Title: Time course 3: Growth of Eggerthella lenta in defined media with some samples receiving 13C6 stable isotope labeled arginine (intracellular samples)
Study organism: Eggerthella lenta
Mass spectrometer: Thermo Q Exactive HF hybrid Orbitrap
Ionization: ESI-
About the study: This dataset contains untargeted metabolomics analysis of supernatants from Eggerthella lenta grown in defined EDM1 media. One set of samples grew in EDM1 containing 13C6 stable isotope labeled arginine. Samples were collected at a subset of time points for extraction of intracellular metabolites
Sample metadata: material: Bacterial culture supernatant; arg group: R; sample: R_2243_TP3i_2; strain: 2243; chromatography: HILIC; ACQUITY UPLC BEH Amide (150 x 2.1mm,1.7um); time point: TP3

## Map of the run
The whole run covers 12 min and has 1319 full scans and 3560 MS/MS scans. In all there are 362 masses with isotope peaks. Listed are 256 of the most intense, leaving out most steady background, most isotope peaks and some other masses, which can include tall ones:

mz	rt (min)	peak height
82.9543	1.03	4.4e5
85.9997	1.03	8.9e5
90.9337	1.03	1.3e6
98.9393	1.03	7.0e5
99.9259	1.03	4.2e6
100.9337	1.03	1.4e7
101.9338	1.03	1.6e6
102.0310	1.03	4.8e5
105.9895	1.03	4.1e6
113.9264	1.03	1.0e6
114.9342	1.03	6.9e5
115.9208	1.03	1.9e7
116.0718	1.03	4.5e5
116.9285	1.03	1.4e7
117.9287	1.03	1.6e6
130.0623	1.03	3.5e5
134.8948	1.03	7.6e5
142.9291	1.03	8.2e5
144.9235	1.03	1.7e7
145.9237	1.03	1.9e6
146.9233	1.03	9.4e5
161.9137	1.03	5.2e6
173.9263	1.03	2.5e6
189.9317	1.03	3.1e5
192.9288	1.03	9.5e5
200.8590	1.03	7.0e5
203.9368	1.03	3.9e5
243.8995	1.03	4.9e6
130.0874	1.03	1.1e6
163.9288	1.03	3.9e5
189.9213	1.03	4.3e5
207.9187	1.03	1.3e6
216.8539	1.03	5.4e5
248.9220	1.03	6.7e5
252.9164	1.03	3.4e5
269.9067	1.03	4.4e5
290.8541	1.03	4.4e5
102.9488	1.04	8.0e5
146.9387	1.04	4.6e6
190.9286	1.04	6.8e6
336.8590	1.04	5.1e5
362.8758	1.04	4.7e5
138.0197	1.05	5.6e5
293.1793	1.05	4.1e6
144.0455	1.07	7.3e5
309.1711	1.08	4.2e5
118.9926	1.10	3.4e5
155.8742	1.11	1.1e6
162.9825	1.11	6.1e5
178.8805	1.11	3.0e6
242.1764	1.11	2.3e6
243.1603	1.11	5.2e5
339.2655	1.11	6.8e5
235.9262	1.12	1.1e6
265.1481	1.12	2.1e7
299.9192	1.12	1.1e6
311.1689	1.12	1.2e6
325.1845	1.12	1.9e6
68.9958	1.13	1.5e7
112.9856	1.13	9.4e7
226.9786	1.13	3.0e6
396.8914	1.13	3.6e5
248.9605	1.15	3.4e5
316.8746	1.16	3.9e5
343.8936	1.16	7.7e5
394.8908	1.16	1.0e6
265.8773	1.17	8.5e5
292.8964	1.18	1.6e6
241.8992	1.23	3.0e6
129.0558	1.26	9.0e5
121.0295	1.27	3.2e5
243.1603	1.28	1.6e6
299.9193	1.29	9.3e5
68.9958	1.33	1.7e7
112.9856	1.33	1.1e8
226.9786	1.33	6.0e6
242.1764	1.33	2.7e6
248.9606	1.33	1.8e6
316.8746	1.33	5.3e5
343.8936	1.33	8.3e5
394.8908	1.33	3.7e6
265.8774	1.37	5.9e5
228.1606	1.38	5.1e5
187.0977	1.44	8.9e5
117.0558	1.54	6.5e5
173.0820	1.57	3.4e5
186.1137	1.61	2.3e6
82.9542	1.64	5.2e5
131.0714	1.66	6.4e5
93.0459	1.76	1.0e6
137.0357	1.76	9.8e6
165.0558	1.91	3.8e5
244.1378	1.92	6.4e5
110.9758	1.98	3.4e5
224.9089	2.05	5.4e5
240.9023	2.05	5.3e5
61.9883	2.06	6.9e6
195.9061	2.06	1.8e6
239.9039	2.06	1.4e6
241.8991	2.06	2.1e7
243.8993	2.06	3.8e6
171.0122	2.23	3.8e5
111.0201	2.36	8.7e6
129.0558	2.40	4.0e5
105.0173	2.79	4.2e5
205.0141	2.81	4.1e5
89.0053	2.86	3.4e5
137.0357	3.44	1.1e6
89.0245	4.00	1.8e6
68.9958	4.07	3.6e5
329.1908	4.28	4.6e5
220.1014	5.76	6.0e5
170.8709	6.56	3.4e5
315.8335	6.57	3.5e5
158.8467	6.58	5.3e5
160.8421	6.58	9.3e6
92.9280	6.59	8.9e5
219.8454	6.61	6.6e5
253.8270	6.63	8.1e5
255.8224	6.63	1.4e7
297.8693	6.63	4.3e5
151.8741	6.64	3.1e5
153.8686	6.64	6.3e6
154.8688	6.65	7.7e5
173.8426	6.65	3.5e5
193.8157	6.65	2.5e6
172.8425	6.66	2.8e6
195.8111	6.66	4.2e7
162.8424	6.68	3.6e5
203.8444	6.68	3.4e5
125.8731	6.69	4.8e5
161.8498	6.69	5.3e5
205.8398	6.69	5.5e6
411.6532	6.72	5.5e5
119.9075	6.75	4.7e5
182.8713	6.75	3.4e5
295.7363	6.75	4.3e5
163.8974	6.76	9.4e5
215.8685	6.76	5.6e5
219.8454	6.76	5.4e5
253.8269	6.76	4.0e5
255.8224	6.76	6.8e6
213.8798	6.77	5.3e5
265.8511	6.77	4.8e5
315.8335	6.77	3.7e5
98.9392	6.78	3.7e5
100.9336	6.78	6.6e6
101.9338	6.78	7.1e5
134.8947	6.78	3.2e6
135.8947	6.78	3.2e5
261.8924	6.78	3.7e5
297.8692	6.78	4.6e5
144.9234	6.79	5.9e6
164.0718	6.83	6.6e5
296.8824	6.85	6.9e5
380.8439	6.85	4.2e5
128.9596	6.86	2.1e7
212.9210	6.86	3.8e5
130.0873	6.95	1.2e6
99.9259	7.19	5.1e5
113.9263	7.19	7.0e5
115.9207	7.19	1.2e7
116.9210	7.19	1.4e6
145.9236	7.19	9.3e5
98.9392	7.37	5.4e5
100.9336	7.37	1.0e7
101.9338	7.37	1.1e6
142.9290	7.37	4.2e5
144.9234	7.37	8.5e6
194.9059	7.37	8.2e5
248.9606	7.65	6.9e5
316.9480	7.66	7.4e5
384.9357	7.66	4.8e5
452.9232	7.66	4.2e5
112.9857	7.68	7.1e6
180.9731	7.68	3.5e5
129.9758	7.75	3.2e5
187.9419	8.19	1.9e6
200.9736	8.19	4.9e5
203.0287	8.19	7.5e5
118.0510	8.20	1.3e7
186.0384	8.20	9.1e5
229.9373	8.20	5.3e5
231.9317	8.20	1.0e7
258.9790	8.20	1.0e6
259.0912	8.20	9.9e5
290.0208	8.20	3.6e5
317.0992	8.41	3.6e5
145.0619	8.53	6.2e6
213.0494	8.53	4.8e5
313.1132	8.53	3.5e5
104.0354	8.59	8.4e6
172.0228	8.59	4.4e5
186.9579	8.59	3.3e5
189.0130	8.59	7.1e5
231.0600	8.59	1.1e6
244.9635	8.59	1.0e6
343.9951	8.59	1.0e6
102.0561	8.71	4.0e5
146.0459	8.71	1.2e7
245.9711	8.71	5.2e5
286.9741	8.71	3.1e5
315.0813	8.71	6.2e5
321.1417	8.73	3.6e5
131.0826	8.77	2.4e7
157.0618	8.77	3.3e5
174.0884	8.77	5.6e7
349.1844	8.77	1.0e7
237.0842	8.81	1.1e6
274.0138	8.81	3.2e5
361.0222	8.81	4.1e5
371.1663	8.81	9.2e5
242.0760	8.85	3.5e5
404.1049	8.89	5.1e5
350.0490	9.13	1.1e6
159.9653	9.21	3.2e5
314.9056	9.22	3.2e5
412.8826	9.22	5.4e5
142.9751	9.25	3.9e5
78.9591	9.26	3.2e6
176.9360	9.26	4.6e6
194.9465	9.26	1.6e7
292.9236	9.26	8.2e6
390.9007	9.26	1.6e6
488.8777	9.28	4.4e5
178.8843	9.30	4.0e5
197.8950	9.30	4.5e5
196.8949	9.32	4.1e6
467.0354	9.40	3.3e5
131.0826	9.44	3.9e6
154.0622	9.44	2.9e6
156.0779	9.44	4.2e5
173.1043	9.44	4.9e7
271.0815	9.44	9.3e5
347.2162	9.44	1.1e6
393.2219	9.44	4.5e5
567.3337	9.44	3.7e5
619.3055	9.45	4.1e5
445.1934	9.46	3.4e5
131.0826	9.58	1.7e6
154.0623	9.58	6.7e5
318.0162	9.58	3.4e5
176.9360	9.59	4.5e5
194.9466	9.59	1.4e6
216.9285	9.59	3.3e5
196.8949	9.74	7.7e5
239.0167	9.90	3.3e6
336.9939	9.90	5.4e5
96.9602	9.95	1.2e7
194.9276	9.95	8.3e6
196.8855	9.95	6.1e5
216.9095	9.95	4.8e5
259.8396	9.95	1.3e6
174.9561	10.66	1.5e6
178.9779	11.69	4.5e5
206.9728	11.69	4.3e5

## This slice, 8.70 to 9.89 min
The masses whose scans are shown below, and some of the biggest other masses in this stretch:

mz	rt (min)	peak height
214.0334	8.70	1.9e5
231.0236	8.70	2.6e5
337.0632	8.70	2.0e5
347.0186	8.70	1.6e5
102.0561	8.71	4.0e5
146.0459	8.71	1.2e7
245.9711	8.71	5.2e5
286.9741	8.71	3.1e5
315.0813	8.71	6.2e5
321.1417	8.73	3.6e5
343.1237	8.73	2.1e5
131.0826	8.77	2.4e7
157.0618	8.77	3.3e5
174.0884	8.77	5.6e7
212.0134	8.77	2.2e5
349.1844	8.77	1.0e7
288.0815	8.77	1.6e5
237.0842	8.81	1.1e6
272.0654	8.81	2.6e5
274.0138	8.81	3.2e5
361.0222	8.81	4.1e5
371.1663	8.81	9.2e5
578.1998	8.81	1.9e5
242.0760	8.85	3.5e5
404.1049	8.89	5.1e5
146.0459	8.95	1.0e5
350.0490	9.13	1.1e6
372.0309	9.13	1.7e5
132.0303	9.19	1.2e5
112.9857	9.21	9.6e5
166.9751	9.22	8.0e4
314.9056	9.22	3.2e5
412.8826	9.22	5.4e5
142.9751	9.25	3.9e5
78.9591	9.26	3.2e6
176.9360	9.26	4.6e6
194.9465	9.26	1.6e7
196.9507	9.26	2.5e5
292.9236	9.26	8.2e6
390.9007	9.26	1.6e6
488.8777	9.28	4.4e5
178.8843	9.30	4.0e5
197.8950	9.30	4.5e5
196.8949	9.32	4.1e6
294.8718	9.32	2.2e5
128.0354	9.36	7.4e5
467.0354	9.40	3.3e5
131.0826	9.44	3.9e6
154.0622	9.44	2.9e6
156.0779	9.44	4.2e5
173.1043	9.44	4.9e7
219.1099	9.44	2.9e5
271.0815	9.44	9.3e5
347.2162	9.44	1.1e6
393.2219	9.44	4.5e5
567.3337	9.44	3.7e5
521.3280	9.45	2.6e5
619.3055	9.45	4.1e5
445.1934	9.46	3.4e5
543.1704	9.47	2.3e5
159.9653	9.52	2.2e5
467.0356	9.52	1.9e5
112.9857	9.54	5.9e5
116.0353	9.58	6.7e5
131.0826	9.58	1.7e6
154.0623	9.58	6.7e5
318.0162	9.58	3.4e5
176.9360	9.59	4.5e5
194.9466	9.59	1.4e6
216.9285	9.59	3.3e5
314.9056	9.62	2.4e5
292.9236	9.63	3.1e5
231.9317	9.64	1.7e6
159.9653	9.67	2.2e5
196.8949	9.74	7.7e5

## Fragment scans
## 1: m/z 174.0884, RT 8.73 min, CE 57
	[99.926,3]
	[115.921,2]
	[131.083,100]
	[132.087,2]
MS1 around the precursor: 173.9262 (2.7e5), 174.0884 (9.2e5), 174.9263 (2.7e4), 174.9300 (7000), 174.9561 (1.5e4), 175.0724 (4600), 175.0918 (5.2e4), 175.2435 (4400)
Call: [M-H]- of C6H13N3O3, probably Citrulline, NC(=O)NCCCC(N)C(=O)O. (p = 0.88).
Peaks: 131.083 C5H11N2O2- loss of HNCO
Chance of each structure for C6H13N3O3 [M-H]-: 0.88 Citrulline, NC(=O)NCCCC(N)C(=O)O; 0.12 none of these

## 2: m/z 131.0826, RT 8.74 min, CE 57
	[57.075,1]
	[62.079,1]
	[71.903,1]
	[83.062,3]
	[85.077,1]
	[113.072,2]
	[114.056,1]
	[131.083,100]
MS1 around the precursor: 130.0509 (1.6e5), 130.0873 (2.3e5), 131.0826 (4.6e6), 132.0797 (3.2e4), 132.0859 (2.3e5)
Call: Appears at about the same time as scan 1, whose fragments include this mass, so it may be a piece broken off in the ion source. Going by this scan only: Ion formula C5H11N2O2-; adduct and structure open. Possibly formed in the source. (p = 1.00).
Peaks: 83.062 C4H7N2- loss of CH4O2; 85.077 C4H9N2- loss of CH2O2; 113.072 C5H9N2O- loss of H2O; 114.056 C5H8NO2- loss of NH3; 131.083 precursor

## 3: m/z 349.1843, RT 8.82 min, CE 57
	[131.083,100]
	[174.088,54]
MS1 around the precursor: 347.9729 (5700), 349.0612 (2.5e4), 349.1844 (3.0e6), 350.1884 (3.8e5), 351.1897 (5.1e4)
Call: Elutes with scan 1, and the two masses fit one molecule, C6H13N3O3, as [M-H]- there and [2M-H]- here. So this ion is probably C12H25N6O6-.
Peaks: 131.083 C5H11N2O2-; 174.088 C6H12N3O3- loss of C6H13N3O3

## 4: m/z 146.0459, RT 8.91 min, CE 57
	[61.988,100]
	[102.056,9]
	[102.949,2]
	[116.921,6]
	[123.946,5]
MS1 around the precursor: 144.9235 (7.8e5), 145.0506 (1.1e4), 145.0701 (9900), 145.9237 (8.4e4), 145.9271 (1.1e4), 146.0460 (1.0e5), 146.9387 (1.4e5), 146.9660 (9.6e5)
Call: Ion formula C5H8NO4-; adduct and structure open. (p = 1.00). Likely class: Carboxylic acids and derivatives.
Peaks: 102.056 C4H8NO2- loss of CO2

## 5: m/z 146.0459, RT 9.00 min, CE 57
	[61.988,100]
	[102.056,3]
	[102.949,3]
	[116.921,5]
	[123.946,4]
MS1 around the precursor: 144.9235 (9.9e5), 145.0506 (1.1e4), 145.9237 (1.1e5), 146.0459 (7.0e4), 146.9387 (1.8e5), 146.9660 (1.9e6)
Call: Ion formula C5H8NO4-; adduct and structure open. (p = 1.00)

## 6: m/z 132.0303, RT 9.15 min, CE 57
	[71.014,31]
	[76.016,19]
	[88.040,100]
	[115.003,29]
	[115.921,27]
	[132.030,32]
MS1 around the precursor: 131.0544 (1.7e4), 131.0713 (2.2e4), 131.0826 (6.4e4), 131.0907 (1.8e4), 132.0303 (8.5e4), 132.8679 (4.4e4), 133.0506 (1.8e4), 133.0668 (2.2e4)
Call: Best structure, with high confidence: Aspartic acid, NC(CC(=O)O)C(=O)O (C4H7NO4, [M-H]-). (p = 0.94).
Peaks: 71.014 C3H3O2- loss of CH3NO2; 88.040 C3H6NO2- loss of CO2; 115.003 C4H3O4- loss of NH3; 132.030 precursor
Chance of each structure for C4H7NO4 [M-H]-: 0.94 Aspartic acid, NC(CC(=O)O)C(=O)O; 0.06 none of these

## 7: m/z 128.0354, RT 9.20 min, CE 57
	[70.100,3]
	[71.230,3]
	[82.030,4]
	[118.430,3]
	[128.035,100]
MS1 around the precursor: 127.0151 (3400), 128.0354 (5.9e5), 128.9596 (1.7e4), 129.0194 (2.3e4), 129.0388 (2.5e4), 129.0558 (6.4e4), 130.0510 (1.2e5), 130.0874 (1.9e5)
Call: Ion formula C5H6NO3-; adduct and structure open. This scan alone may not settle the call.

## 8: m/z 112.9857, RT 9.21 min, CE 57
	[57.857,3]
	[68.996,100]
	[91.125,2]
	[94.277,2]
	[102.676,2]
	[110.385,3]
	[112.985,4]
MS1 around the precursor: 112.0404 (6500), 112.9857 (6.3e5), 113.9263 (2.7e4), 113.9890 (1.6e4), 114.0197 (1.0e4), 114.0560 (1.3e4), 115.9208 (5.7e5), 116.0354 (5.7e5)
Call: Tentatively Trifluoroacetic acid, O=C(O)C(F)(F)F (C2HF3O2, [M-H]-). This scan alone may not settle the call. (p = 0.66).
Peaks: 68.996 CF3- loss of CO2; 112.985 precursor
Chance of each structure for C2HF3O2 [M-H]-: 0.66 Trifluoroacetic acid, O=C(O)C(F)(F)F; 0.05 2,2-difluoro-2-hydroxyacetyl fluoride, O=C(F)C(O)(F)F; 0.03 3,3,4-trifluorodioxetane, FC1OOC1(F)F; 0.26 none of these

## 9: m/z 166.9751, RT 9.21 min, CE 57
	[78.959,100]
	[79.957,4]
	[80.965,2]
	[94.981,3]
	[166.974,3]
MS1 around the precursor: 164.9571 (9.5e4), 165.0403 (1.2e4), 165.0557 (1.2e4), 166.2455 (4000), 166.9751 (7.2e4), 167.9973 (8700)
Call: Likely formula C3H5O6P ([M-H]-, ion C3H4O6P-). This scan alone may not settle the call. (p = 0.86).
Peaks: 78.959 O3P- loss of C3H4O3; 166.974 precursor
Chance of each structure for C3H5O6P [M-H]-: 0.13 Phosphoenolpyruvate, C=C(OP(=O)(O)O)C(=O)O; 0.03 Phosphonopyruvate, O=C(O)C(=O)CP(=O)(O)O; 0.03 phosphono 2-hydroxyprop-2-enoate, C=C(O)C(=O)OP(=O)(O)O; 0.03 3-phosphonooxyprop-2-enoic acid, O=C(O)C=COP(=O)(O)O; 0.78 none of these

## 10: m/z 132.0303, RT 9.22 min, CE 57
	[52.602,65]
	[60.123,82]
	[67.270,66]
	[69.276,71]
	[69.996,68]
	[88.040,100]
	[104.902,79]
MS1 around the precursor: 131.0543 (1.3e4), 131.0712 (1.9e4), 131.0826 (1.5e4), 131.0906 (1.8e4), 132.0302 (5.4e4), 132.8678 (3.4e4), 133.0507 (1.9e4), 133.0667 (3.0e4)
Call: Likely formula C4H7NO4 ([M-H]-, ion C4H6NO4-). Some main peaks are unassigned, so the spectrum may be mixed.

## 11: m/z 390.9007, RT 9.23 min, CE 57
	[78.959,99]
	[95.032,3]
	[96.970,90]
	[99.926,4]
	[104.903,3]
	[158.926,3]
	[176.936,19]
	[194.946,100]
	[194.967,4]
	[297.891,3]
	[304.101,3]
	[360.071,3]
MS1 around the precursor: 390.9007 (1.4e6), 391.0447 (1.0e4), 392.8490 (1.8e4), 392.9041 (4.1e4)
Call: Likely inorganic or metal-containing ion. (p = 0.80)

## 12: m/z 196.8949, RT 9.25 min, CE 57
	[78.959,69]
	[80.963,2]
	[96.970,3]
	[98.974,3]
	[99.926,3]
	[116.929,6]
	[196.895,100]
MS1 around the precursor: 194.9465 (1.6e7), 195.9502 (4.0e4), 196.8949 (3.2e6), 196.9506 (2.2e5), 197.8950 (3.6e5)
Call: Likely inorganic or metal-containing ion. (p = 0.80)

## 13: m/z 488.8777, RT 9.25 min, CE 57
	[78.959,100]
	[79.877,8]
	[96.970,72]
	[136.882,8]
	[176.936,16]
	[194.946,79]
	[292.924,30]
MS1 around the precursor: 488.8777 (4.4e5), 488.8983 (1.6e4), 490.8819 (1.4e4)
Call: Likely inorganic or metal-containing ion. (p = 0.80)

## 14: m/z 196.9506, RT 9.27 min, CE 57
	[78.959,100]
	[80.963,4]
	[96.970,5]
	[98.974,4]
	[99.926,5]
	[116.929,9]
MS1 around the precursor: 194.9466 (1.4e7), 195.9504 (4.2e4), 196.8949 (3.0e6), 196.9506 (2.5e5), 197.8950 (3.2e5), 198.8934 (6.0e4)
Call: Likely inorganic or metal-containing ion. (p = 0.80) The spectrum may be mixed.

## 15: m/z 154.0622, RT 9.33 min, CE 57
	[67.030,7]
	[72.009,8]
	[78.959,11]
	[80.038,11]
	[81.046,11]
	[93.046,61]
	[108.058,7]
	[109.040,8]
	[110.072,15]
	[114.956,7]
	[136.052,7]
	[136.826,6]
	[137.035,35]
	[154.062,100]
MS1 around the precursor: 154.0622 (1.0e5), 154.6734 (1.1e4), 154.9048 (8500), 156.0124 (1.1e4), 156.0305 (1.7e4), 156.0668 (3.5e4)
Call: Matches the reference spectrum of histidine. Formula C6H9N3O2, ion [M-H]-, structure NC(Cc1cnc[nH]1)C(=O)O.
Peaks: 67.030 C3H3N2- loss of C3H5NO2; 72.009 C2H2NO2- loss of C4H6N2; 80.038 C4H4N2-•; 81.046 C4H5N2- from *Cc1cnc[nH]1; 93.046 C5H5N2- loss of CH3NO2; 108.058 C5H6N3- loss of CH2O2; 109.040 C5H5N2O- loss of CH3NO; 110.072 C5H8N3- loss of CO2; 136.052 C6H6N3O- loss of H2O; 137.035 C6H5N2O2- loss of NH3; 154.062 precursor

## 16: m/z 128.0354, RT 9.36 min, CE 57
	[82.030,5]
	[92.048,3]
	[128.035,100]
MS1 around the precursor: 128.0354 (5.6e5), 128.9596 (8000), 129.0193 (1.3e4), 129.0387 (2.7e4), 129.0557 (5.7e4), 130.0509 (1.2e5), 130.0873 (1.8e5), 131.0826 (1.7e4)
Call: Ion formula C5H6NO3-; adduct and structure open. (p = 1.00).
Peaks: 82.030 C4H4NO- loss of CH2O2; 128.035 precursor

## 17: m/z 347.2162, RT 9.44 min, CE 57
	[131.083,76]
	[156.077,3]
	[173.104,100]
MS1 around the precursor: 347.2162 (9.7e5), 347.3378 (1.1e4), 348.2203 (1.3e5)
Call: Ion formula C12H27N8O4-; adduct and structure open. (p = 1.00).
Peaks: 131.083 C5H11N2O2-; 173.104 C6H13N4O2- loss of C6H14N4O2

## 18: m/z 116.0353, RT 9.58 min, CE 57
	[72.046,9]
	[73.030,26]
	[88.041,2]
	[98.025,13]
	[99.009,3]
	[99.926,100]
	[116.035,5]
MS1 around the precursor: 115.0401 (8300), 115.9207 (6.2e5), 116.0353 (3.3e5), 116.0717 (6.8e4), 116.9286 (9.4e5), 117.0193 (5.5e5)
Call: Ion formula C4H6NO3-; adduct and structure open. Some main peaks are unassigned, so the spectrum may be mixed. The spectrum may be mixed.

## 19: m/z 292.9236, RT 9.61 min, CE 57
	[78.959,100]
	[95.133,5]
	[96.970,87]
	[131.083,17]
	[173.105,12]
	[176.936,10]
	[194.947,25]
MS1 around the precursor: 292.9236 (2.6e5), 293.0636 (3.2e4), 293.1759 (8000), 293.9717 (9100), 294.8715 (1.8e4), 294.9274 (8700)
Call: Likely inorganic or metal-containing ion. (p = 0.80)

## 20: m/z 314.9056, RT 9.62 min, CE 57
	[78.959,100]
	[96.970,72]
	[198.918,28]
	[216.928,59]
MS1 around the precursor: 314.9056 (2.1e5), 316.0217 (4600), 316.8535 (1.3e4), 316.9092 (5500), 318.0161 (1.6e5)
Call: Likely inorganic or metal-containing ion. (p = 0.80)

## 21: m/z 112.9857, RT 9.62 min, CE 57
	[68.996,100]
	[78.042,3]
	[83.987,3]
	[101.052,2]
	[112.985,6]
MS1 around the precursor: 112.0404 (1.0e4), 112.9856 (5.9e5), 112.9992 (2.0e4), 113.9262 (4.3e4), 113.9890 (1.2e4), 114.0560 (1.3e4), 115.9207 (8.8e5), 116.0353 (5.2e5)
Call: Tentatively Trifluoroacetic acid, O=C(O)C(F)(F)F (C2HF3O2, [M-H]-). (p = 0.60). Likely class: Carboxylic acids and derivatives.
Peaks: 68.996 CF3- loss of CO2; 112.985 precursor
Chance of each structure for C2HF3O2 [M-H]-: 0.60 Trifluoroacetic acid, O=C(O)C(F)(F)F; 0.07 2,2-difluoro-2-hydroxyacetyl fluoride, O=C(F)C(O)(F)F; 0.04 3,3,4-trifluorodioxetane, FC1OOC1(F)F; 0.29 none of these

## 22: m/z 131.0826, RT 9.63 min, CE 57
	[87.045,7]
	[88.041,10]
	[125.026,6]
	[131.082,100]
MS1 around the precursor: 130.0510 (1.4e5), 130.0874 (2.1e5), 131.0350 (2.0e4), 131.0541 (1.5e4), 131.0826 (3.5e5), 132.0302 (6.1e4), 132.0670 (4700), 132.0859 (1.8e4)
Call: Ion formula probably C5H11N2O2-. (p = 0.89).
Peaks: 87.045 C4H7O2- loss of CH4N2; 88.041 C3H6NO2- loss of C2H5N; 131.082 precursor

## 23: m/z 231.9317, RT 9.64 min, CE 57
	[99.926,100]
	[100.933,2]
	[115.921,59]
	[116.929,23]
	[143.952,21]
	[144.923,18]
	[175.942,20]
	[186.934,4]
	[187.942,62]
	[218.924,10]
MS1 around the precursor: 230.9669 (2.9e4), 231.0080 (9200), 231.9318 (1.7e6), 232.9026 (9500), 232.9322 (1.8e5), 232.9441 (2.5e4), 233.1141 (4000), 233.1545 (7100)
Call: Likely inorganic or metal-containing ion. (p = 0.80)

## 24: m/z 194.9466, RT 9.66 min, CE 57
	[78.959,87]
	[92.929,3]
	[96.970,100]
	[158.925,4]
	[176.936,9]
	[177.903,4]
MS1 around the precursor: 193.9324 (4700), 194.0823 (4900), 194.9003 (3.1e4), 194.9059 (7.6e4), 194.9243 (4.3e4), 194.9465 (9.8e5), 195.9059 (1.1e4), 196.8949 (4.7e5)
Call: Likely inorganic or metal-containing ion. (p = 0.80)

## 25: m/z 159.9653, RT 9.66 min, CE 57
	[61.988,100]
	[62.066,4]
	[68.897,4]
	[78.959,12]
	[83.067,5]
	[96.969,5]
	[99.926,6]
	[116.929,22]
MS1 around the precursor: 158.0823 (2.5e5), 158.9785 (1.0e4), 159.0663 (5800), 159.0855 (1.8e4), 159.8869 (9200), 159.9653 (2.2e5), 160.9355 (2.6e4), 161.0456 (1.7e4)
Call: Likely salt cluster ion: H3NO7P-. (p = 0.97)

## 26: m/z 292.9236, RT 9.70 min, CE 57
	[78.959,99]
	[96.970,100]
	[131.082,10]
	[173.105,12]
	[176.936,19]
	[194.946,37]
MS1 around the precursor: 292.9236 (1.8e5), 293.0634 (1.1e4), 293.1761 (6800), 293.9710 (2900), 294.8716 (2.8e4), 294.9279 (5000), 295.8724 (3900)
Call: Likely inorganic or metal-containing ion. (p = 0.80)

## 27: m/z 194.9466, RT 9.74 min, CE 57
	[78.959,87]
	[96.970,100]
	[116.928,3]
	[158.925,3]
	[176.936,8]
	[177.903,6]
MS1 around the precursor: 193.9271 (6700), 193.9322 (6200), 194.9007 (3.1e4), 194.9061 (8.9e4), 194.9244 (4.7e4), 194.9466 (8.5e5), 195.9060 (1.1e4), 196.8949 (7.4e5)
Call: Likely inorganic or metal-containing ion. (p = 0.80)

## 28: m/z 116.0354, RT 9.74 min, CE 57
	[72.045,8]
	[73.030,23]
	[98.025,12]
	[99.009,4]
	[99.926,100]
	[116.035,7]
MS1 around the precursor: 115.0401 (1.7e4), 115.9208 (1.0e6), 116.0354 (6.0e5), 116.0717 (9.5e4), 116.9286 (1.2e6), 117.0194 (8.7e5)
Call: Ion formula C4H6NO3-; adduct and structure open. Some main peaks are unassigned, so the spectrum may be mixed. The spectrum may be mixed.

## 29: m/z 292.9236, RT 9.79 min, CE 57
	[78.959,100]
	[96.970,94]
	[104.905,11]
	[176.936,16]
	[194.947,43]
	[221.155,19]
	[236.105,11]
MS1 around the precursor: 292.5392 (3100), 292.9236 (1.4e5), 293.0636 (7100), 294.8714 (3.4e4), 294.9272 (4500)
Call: Likely inorganic or metal-containing ion. (p = 0.80)

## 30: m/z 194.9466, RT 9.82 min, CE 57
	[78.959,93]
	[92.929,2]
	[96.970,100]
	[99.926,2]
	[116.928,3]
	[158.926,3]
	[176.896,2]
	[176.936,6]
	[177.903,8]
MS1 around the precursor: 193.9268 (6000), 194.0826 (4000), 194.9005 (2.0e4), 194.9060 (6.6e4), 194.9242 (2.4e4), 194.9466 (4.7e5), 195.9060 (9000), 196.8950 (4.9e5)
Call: Likely inorganic or metal-containing ion. (p = 0.80)

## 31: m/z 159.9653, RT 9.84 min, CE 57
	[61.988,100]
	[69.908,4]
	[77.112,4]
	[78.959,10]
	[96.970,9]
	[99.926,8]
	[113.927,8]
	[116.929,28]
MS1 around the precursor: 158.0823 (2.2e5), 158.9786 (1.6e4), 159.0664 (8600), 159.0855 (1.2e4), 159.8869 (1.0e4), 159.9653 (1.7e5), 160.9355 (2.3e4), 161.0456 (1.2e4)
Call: Likely salt cluster ion: H3NO7P-. (p = 0.97)

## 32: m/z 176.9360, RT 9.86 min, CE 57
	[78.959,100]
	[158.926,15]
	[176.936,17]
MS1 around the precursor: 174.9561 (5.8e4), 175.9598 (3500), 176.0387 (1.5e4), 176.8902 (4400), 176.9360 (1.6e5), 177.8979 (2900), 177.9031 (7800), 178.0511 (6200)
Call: Mass differences fit H2O to 158.926, H3PO4 to 78.959.

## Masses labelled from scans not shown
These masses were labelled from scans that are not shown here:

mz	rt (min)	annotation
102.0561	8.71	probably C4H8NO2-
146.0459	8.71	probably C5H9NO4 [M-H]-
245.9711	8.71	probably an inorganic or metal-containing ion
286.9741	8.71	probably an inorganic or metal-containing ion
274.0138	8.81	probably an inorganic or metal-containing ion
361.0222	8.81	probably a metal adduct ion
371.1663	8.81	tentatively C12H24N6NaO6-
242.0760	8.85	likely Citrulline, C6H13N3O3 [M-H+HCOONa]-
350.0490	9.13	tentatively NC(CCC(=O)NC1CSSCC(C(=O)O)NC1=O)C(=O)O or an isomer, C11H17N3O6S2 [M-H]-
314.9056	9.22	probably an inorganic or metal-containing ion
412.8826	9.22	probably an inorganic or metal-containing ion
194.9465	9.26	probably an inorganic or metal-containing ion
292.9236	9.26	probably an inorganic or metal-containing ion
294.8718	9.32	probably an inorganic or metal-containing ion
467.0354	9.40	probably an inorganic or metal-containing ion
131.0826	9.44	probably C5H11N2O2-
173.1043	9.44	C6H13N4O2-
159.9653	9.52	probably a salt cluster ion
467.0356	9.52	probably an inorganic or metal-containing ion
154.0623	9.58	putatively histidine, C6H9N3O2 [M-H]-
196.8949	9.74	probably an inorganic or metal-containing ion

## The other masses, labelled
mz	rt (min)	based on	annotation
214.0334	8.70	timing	probably [M-H+HCOONa]- of the molecule that gives 146.0459 (C5H9NO4)
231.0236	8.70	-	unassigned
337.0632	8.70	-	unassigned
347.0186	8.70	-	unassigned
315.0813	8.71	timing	probably [2M+Na-2H]- of the molecule that gives 146.0459 (C5H9NO4)
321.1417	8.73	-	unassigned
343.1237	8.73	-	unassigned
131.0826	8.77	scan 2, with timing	C5H11N2O2-, probably an in-source fragment of the molecule that gives 174.0884 (likely Citrulline)
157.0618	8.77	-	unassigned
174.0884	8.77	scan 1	likely Citrulline, C6H13N3O3 [M-H]-
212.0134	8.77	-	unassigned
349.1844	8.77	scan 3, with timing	probably [2M-H]- of the molecule that gives 174.0884 (likely Citrulline)
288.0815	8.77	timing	probably [M+CF3COO]- of the molecule that gives 174.0884 (likely Citrulline)
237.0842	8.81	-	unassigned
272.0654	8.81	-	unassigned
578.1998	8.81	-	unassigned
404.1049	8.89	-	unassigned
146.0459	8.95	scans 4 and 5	C5H8NO4-
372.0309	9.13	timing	probably [M+Na-2H]- of the molecule that gives 350.0490 (tentatively NC(CCC(=O)NC1CSSCC(C(=O)O)NC1=O)C(=O)O or an isomer)
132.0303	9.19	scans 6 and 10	Aspartic acid, C4H7NO4 [M-H]-
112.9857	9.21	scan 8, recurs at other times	tentatively Trifluoroacetic acid, C2HF3O2 [M-H]-, usually a lab contaminant (perhaps background, or a peak's tail)
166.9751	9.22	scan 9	probably C3H5O6P [M-H]-
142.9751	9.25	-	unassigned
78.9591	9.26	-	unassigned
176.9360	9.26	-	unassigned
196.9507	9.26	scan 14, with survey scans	probably an isotope peak of 194.9465
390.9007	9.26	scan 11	probably an inorganic or metal-containing ion
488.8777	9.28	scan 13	probably an inorganic or metal-containing ion
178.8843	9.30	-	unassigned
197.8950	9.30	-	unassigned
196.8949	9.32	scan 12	probably an inorganic or metal-containing ion
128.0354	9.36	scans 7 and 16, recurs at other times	probably C5H6NO3- (perhaps background, or a peak's tail)
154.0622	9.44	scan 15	putatively histidine, C6H9N3O2 [M-H]-
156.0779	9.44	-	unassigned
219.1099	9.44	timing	probably [M+HCOO]- of the molecule that gives 173.1043 (C6H14N4O2)
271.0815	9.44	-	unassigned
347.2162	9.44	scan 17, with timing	probably [2M-H]- of the molecule that gives 173.1043 (C6H14N4O2)
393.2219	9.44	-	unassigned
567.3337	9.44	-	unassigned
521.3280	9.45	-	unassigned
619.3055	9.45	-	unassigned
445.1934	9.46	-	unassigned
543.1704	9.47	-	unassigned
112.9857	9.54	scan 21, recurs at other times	tentatively Trifluoroacetic acid, C2HF3O2 [M-H]-, usually a lab contaminant (perhaps background, or a peak's tail)
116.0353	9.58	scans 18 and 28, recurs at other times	probably C4H6NO3- (the spectrum may be mixed) (perhaps background, or a peak's tail)
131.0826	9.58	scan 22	tentatively C5H11N2O2-
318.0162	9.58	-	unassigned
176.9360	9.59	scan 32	unassigned
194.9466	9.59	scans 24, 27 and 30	probably an inorganic or metal-containing ion
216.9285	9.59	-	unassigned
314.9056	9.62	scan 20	probably an inorganic or metal-containing ion
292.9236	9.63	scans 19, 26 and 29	probably an inorganic or metal-containing ion
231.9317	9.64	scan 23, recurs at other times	probably an inorganic or metal-containing ion (perhaps background, or a peak's tail)
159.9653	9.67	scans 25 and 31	probably a salt cluster ion

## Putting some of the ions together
- At 8.71 min, 3 masses probably come from one molecule, C5H9NO4: 146.0459 [M-H]-, 214.0334 [M-H+HCOONa]- and 315.0813 [2M+Na-2H]-.
- At 8.77 min, 4 masses probably come from one molecule, likely Citrulline (C6H13N3O3): 174.0884 [M-H]-, 288.0815 [M+CF3COO]-, 349.1844 [2M-H]- and 131.0826 fragment.
- At 9.13 min, 2 masses probably come from one molecule, tentatively NC(CCC(=O)NC1CSSCC(C(=O)O)NC1=O)C(=O)O or an isomer (C11H17N3O6S2): 350.0490 [M-H]- and 372.0309 [M+Na-2H]-.
- At 9.44 min, 3 masses probably come from one molecule, C6H14N4O2: 173.1043 [M-H]-, 219.1099 [M+HCOO]- and 347.2162 [2M-H]-.